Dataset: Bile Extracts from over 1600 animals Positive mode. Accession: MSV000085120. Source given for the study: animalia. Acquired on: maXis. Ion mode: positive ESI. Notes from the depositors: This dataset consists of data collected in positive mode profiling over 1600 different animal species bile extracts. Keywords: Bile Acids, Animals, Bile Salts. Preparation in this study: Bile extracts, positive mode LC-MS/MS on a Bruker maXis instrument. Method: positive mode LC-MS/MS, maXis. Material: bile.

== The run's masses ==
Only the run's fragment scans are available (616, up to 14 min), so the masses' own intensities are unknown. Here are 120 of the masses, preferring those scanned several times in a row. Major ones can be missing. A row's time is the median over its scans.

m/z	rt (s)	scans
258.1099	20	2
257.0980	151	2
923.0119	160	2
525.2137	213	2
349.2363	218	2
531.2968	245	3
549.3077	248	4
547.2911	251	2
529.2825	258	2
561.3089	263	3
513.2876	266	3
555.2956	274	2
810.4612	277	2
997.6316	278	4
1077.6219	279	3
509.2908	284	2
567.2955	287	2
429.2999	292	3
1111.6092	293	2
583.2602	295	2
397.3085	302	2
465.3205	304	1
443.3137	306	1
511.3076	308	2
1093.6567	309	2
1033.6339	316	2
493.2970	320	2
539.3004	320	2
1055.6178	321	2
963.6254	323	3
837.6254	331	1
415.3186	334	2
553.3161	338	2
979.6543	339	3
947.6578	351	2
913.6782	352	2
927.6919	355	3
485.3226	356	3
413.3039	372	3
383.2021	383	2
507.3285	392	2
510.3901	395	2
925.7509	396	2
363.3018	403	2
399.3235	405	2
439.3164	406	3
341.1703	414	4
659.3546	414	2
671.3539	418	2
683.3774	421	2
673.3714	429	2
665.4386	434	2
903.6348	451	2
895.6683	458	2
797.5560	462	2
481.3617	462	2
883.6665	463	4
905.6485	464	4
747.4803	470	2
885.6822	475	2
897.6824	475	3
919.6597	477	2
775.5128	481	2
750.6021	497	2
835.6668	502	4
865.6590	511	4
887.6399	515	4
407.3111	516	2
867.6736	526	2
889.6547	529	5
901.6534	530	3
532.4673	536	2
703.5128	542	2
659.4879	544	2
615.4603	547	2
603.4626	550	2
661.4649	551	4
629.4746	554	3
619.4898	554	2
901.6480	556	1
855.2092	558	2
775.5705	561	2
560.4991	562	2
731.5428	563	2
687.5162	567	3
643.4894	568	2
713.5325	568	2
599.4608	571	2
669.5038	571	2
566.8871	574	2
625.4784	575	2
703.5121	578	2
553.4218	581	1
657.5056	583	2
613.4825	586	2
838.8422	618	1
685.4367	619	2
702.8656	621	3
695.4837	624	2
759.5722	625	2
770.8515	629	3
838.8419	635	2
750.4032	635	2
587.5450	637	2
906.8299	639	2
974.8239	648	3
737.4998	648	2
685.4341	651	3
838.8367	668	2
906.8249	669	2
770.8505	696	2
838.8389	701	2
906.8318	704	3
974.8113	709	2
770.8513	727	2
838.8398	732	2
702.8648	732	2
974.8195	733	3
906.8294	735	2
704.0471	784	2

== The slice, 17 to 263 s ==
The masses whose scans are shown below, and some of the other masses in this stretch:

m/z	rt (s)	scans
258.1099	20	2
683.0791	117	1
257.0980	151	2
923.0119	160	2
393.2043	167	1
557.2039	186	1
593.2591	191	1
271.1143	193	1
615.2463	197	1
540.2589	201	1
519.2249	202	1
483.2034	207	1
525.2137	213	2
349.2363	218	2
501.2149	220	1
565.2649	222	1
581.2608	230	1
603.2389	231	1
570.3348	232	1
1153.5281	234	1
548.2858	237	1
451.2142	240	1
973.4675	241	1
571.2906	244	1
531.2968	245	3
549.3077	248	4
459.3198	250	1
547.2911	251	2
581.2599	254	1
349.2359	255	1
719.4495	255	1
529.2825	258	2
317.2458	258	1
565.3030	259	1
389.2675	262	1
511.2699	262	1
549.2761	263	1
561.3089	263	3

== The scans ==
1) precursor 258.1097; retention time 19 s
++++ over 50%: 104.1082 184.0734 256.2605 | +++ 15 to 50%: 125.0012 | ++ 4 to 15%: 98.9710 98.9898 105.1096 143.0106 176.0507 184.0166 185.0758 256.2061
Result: Composition C8H21NO6P+; not identified further. This scan alone may not settle the call.
Peaks: 184.0734 = C5H15NO4P+; 143.0106 = C2H8O5P+; 125.0012 = C2H6O4P+; 104.1082 = C5H14NO+

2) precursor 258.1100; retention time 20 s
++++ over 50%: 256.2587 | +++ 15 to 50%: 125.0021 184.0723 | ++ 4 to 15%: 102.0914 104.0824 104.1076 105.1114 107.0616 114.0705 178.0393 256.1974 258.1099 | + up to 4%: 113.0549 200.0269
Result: Tentative composition C8H21NO6P+.

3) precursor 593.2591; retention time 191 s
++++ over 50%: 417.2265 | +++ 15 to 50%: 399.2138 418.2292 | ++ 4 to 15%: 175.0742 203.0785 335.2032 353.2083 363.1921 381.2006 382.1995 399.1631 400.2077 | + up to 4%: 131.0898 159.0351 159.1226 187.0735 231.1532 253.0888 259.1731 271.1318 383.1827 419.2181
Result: Tentative composition C29H38N4NaO8+. Another ion of the same compound would help confirm this.

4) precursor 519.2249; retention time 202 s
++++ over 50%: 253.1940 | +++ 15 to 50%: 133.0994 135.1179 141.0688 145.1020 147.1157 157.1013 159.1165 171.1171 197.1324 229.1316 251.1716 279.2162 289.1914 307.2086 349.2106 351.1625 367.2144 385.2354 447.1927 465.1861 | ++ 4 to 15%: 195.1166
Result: Fragments with one fitting formula: 171.1171 C13H15+, 157.1013 C12H13+, 135.1179 C10H15+. Formula: undetermined. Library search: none.

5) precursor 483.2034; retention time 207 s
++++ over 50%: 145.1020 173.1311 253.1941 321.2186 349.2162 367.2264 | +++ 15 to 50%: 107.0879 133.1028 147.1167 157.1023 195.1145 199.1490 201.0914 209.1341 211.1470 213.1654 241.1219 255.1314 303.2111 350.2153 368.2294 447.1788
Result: Fragments with one fitting formula: 147.1167 C11H15+. Formula: undetermined. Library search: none. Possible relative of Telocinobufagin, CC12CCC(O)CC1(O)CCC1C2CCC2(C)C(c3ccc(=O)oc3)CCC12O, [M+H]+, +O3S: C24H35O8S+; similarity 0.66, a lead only.

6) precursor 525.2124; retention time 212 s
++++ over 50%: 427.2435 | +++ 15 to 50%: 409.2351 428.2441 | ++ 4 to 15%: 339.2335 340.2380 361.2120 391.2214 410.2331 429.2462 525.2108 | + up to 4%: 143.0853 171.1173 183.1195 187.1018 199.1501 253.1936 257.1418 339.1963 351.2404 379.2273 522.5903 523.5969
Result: Tentative composition C24H38NaO9S+.
Peaks: 525.2108 = precursor; 427.2435 = C24H36NaO5+; 409.2351 = C21H38NaO4S+

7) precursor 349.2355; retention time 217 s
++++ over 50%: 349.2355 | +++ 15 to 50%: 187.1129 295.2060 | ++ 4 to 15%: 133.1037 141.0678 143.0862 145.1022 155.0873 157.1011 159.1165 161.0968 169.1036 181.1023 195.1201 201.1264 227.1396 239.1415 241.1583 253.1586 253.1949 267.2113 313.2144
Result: Tentative composition C21H33O4+.
Peaks: 349.2355 = precursor; 313.2144 = C21H29O2+; 295.2060 = C21H27O+; 267.2113 = C20H27+; 253.1949 = C19H25+; 253.1586 = C18H21O+; 201.1264 = C14H17O+; 187.1129 = C13H15O+; 181.1023 = C14H13+; 161.0968 = C11H13O+; 159.1165 = C12H15+; 157.1011 = C12H13+; 145.1022 = C11H13+; 143.0862 = C11H11+
Structure candidates for C21H32O4 [M+H]+, most likely first: 0.38 CC(=O)C1(O)CCC2C3CCC4CC(O)CCC4(C)C3C(=O)CC21C; 0.05 CC(=O)C1CC(O)C2C3CC=C4CC(O)CCC4(C)C3C(O)CC12C; 0.05 CC(=O)C1CCC2(O)C3CC=C4CC(O)CCC4(C)C3CC(O)C12C; 0.05 CC(=O)C1(O)CCC2C3C(=O)CC4CC(O)CCC4(C)C3CCC21C; 0.03 CC(=O)C1CCC2C3C(=O)CC4CC(O)CCC4(C)C3C(O)CC12C; 0.44 something else

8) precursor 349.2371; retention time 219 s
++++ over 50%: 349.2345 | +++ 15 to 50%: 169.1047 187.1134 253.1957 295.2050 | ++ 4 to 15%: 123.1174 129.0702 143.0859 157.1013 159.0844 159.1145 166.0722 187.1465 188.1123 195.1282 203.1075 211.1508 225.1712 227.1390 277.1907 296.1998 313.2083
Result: Tentative composition C21H33O4+.

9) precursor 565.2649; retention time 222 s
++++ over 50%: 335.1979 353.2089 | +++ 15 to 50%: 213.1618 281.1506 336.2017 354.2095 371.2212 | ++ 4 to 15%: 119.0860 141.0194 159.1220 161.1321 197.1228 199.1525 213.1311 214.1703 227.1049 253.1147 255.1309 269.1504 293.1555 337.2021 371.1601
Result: Tentative composition C29H41O11+.
Peaks: 371.2212 = C23H31O4+; 353.2089 = C23H29O3+; 335.1979 = C23H27O2+; 293.1555 = C20H21O2+; 281.1506 = C19H21O2+; 227.1049 = C15H15O2+; 213.1618 = C16H21+; 161.1321 = C12H17+; 141.0194 = C6H5O4+; 119.0860 = C9H11+

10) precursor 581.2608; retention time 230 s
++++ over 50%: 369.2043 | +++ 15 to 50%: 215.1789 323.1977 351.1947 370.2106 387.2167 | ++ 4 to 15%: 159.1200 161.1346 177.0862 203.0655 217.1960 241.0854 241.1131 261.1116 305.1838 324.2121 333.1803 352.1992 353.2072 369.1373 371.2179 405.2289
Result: Tentative composition C29H41O12+. Class: Steroids and steroid derivatives.
Peaks: 405.2289 = C23H33O6+; 387.2167 = C23H31O5+; 371.2179 = C23H31O4+; 369.2043 = C23H29O4+; 369.1373 = C14H25O11+; 353.2072 = C23H29O3+; 351.1947 = C23H27O3+; 323.1977 = C22H27O2+; 261.1116 = C15H17O4+; 241.0854 = C15H13O3+; 217.1960 = C16H25+; 215.1789 = C16H23+

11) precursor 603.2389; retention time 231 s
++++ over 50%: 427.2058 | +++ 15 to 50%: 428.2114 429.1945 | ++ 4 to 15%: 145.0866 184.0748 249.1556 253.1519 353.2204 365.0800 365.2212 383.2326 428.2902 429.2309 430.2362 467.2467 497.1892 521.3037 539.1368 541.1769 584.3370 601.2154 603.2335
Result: Tentative composition C29H40NaO12+.
Peaks: 603.2335 = precursor; 429.1945 = C17H33O12+; 427.2058 = C23H32NaO6+; 145.0866 = C7H13O3+

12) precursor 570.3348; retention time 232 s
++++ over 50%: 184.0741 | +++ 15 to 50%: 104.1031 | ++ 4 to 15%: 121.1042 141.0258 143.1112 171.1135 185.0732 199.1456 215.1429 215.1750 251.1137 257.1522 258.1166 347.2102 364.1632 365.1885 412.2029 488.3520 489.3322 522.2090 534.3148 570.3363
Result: A weak lead: LPC 18:1;O3, C26H52NO10P, [M+H]+. This scan alone may not settle the call.
Peaks: 570.3363 = precursor; 534.3148 = C26H49NO8P+; 251.1137 = C10H19O7+; 215.1429 = C15H19O+

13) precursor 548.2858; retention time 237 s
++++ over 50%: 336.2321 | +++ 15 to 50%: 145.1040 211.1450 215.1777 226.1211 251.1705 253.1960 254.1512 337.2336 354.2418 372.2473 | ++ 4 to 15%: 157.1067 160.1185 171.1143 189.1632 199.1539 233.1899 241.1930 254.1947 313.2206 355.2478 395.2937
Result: Tentative composition C26H46NO9S+. Another ion of the same compound would help confirm this.
Peaks: 395.2937 = C24H43O2S+; 354.2418 = C23H32NO2+; 313.2206 = C18H33O2S+; 254.1947 = C15H28NS+; 241.1930 = C18H25+; 233.1899 = C16H25O+; 226.1211 = C15H16NO+; 215.1777 = C16H23+; 189.1632 = C14H21+; 145.1040 = C8H17S+

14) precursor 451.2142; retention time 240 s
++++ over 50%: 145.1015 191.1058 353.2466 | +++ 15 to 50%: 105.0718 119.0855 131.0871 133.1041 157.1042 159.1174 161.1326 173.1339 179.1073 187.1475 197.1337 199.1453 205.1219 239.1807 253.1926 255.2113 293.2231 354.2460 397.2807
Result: Fragments with one fitting formula: 161.1326 C12H17+, 159.1174 C12H15+, 145.1015 C11H13+, 119.0855 C9H11+. Formula: undetermined. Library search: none.

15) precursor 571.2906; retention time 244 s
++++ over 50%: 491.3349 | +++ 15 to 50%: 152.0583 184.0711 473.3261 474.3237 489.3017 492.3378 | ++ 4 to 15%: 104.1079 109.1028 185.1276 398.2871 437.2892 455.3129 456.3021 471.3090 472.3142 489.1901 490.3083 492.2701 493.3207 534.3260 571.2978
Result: Tentative composition C27H48NaO9S+. Class: Steroids and steroid derivatives.
Peaks: 491.3349 = C27H48NaO6+; 473.3261 = C27H46NaO5+; 455.3129 = C24H48NaO4S+
Structure candidates for C27H48O9S [M+Na]+, most likely first: 0.19 5beta-scymnol sulfate, CC(CCC(O)C(CO)COS(=O)(=O)O)C1CCC2C3C(O)CC4CC(O)CCC4(C)C3CC(O)C12C; 0.03 CC(C)CCCC(C)C1C(O)C(O)C2C3C(OS(=O)(=O)O)C(O)C4(O)CC(O)CCC4(C)C3CCC12C; 0.78 something else

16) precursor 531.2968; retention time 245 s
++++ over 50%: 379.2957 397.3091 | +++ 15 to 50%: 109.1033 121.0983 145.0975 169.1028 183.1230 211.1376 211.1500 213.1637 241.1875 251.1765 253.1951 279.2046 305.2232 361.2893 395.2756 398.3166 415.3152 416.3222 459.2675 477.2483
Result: Tentative composition C27H47O8S+. Class: Steroids and steroid derivatives.
Peaks: 477.2483 = C23H41O8S+; 397.3091 = C24H45O2S+; 395.2756 = C23H39O5+; 361.2893 = C24H41S+; 253.1951 = C19H25+; 213.1637 = C16H21+; 211.1500 = C13H23S+; 169.1028 = C10H17S+

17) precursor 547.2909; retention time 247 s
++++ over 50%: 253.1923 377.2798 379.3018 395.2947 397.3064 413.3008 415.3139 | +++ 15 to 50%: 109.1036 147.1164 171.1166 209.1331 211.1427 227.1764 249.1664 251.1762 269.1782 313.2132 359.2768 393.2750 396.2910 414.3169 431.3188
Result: Composition C27H47O9S+; not identified further. This scan alone may not settle the call. Some main peaks are unassigned, so the spectrum may be mixed.

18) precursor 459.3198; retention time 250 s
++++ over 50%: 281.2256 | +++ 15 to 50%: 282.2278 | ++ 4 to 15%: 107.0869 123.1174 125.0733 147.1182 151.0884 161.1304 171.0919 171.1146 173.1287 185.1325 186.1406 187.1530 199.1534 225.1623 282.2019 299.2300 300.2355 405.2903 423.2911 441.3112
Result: Tentative composition C27H43N2O4+.
Peaks: 441.3112 = C27H41N2O3+; 405.2903 = C27H37N2O+; 299.2300 = C16H31N2O3+; 281.2256 = C21H29+; 225.1623 = C17H21+; 185.1325 = C14H17+; 173.1287 = C8H17N2O2+; 171.0919 = C11H11N2+; 123.1174 = C9H15+; 107.0869 = C8H11+
Structure candidates for C27H42N2O4 [M+H]+, most likely first: 0.22 CC(=O)NC1CCC2(C)C(=CCC3C2CCC2(COC(C)=O)C(C(C)NC(C)=O)CCC32)C1; 0.03 CC(=O)NC1CCC2(C)C(CCC3C2CCC2(COC(C)=O)C(C(C)NC(C)=O)C=CC32)C1 (in silico); 0.75 something else

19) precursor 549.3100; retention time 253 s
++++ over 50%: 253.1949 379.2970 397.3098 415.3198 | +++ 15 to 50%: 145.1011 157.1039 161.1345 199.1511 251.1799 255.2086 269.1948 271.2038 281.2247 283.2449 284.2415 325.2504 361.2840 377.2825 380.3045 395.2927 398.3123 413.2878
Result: C27H49O9S+; most likely C27H48O9S as [M+H]+. No structure assigned. Class: Steroids and steroid derivatives. This scan alone may not settle the call.
Peaks: 415.3198 = C24H47O3S+; 413.2878 = C23H41O6+; 397.3098 = C24H45O2S+; 283.2449 = C18H35S+; 281.2247 = C21H29+; 271.2038 = C19H27O+; 269.1948 = C16H29OS+; 255.2086 = C19H27+; 253.1949 = C19H25+; 199.1511 = C12H23S+; 161.1345 = C9H21S+; 157.1039 = C9H17S+; 145.1011 = C11H13+
Structure candidates for C27H48O9S [M+H]+, most likely first: 0.08 CC(CC(O)CC(C)(O)COS(=O)(=O)O)C1CCC2C3C(O)CC4CC(O)CCC4(C)C3CC(O)C12C (in silico); 0.03 5beta-scymnol sulfate, CC(CCC(O)C(CO)COS(=O)(=O)O)C1CCC2C3C(O)CC4CC(O)CCC4(C)C3CC(O)C12C; 0.89 something else

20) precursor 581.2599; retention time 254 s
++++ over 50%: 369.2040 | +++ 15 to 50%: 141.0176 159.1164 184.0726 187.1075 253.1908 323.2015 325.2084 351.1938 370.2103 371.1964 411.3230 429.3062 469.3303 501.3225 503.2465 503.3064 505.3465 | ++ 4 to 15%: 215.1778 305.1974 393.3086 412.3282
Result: Tentative composition C29H41O12+.

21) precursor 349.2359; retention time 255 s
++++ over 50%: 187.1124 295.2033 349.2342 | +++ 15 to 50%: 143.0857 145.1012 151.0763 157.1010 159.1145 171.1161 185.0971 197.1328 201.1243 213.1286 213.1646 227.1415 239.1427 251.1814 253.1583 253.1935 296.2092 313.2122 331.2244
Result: C21H33O4+; most likely C21H32O4 as [M+H]+. No structure assigned.
Peaks: 349.2342 = precursor; 331.2244 = C21H31O3+; 295.2033 = C21H27O+; 253.1935 = C19H25+; 253.1583 = C18H21O+; 251.1814 = C19H23+; 213.1646 = C16H21+; 187.1124 = C13H15O+; 185.0971 = C13H13O+; 171.1161 = C13H15+; 157.1010 = C12H13+; 151.0763 = C9H11O2+; 145.1012 = C11H13+; 143.0857 = C11H11+
Structure candidates for C21H32O4 [M+H]+, most likely first: 0.17 CC(=O)C1(O)CCC2C3CCC4CC(O)CCC4(C)C3C(=O)CC21C; 0.08 3b,15b,17a-Trihydroxy-pregnenone, CC(=O)C1(O)CC(O)C2C3CC=C4CC(O)CCC4(C)C3CCC21C; 0.07 CC(=O)C1CCC2C3C(=O)CC4CC(O)CCC4(C)C3C(O)CC12C; 0.06 CC(=O)C1C(O)CC2C3CCC4CC(O)CCC4(C)C3CC(=O)C21C; 0.62 something else

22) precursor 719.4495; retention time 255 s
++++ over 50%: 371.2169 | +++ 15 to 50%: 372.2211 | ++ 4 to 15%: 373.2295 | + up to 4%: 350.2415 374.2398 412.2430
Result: Appears at about the same time as scan 21, and together they fit one molecule, C21H32O4, as [M+H]+ there and [2M+Na]+ here. From this scan alone: Tentative composition C40H59N6O6+. Another ion of the same compound would help confirm this.

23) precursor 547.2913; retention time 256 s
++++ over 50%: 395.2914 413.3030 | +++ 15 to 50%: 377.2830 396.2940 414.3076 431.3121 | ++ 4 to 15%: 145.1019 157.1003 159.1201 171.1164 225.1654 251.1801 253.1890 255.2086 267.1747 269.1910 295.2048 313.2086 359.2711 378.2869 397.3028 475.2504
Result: Composition C27H47O9S+; not identified further. This scan alone may not settle the call. Some main peaks are unassigned, so the spectrum may be mixed.

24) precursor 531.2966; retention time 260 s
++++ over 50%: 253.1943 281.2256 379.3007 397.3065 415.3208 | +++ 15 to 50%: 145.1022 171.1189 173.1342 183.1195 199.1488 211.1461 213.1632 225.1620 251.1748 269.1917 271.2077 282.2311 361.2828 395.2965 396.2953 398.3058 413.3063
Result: Comes out with scan 19, and together they fit one molecule, C27H48O9S, as [M+H]+ there and [M+H-H2O]+ here. That would make the ion C27H47O8S+.
Peaks: 415.3208 = C24H47O3S+; 413.3063 = C24H45O3S+; 379.3007 = C24H43OS+; 281.2256 = C21H29+; 253.1943 = C19H25+; 225.1620 = C17H21+; 213.1632 = C16H21+; 211.1461 = C16H19+; 199.1488 = C15H19+; 183.1195 = C11H19S+; 173.1342 = C10H21S+; 171.1189 = C10H19S+; 145.1022 = C11H13+

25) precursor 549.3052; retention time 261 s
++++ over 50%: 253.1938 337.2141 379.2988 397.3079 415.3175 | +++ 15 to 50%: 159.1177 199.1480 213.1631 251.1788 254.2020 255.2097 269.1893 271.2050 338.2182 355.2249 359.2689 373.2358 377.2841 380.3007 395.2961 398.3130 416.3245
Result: Tentative composition C30H45O9+.
Peaks: 415.3175 = C27H43O3+; 397.3079 = C27H41O2+; 379.2988 = C27H39O+; 377.2841 = C27H37O+; 373.2358 = C23H33O4+; 355.2249 = C23H31O3+; 337.2141 = C23H29O2+; 271.2050 = C19H27O+; 269.1893 = C19H25O+; 255.2097 = C19H27+; 253.1938 = C19H25+; 251.1788 = C19H23+; 213.1631 = C16H21+; 199.1480 = C15H19+; 159.1177 = C12H15+

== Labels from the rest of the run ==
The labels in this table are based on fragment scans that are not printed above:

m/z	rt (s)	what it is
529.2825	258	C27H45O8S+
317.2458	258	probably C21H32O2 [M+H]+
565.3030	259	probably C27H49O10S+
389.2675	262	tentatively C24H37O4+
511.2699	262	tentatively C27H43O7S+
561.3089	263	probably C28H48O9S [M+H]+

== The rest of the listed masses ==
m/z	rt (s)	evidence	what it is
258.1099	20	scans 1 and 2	probably C8H21NO6P+
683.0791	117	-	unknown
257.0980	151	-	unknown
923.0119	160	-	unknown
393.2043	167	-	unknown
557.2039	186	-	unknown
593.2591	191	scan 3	tentatively C29H38N4NaO8+
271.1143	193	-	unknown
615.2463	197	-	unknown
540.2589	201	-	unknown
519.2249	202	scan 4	unknown
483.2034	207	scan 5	unknown
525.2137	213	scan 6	tentatively C24H38NaO9S+
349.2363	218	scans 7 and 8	tentatively C21H33O4+
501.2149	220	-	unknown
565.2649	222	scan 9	tentatively C29H41O11+
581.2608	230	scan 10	tentatively C29H41O12+
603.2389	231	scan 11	tentatively C29H40NaO12+
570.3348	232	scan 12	tentatively LPC 18:1;O3, C26H52NO10P [M+H]+
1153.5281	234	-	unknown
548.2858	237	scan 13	tentatively C26H46NO9S+
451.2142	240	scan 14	unknown
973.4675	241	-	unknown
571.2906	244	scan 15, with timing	probably [M+Na]+ of the molecule that gives 549.3077 (C27H48O9S)
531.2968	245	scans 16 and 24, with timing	probably [M+H-H2O]+ of the molecule that gives 549.3077 (C27H48O9S)
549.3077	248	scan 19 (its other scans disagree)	probably C27H48O9S [M+H]+
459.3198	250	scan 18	tentatively C27H43N2O4+
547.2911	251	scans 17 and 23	probably C27H47O9S+ (the spectrum may be mixed)
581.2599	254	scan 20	tentatively C29H41O12+
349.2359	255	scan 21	probably C21H32O4 [M+H]+
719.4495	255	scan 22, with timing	tentatively C40H59N6O6+, though it may just be [2M+Na]+ of the molecule that gives 349.2359 (C21H32O4)
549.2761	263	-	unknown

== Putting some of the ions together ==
- At 248 s, 3 masses probably come from one molecule, C27H48O9S: 549.3077 [M+H]+, 571.2906 [M+Na]+ and 531.2968 [M+H-H2O]+.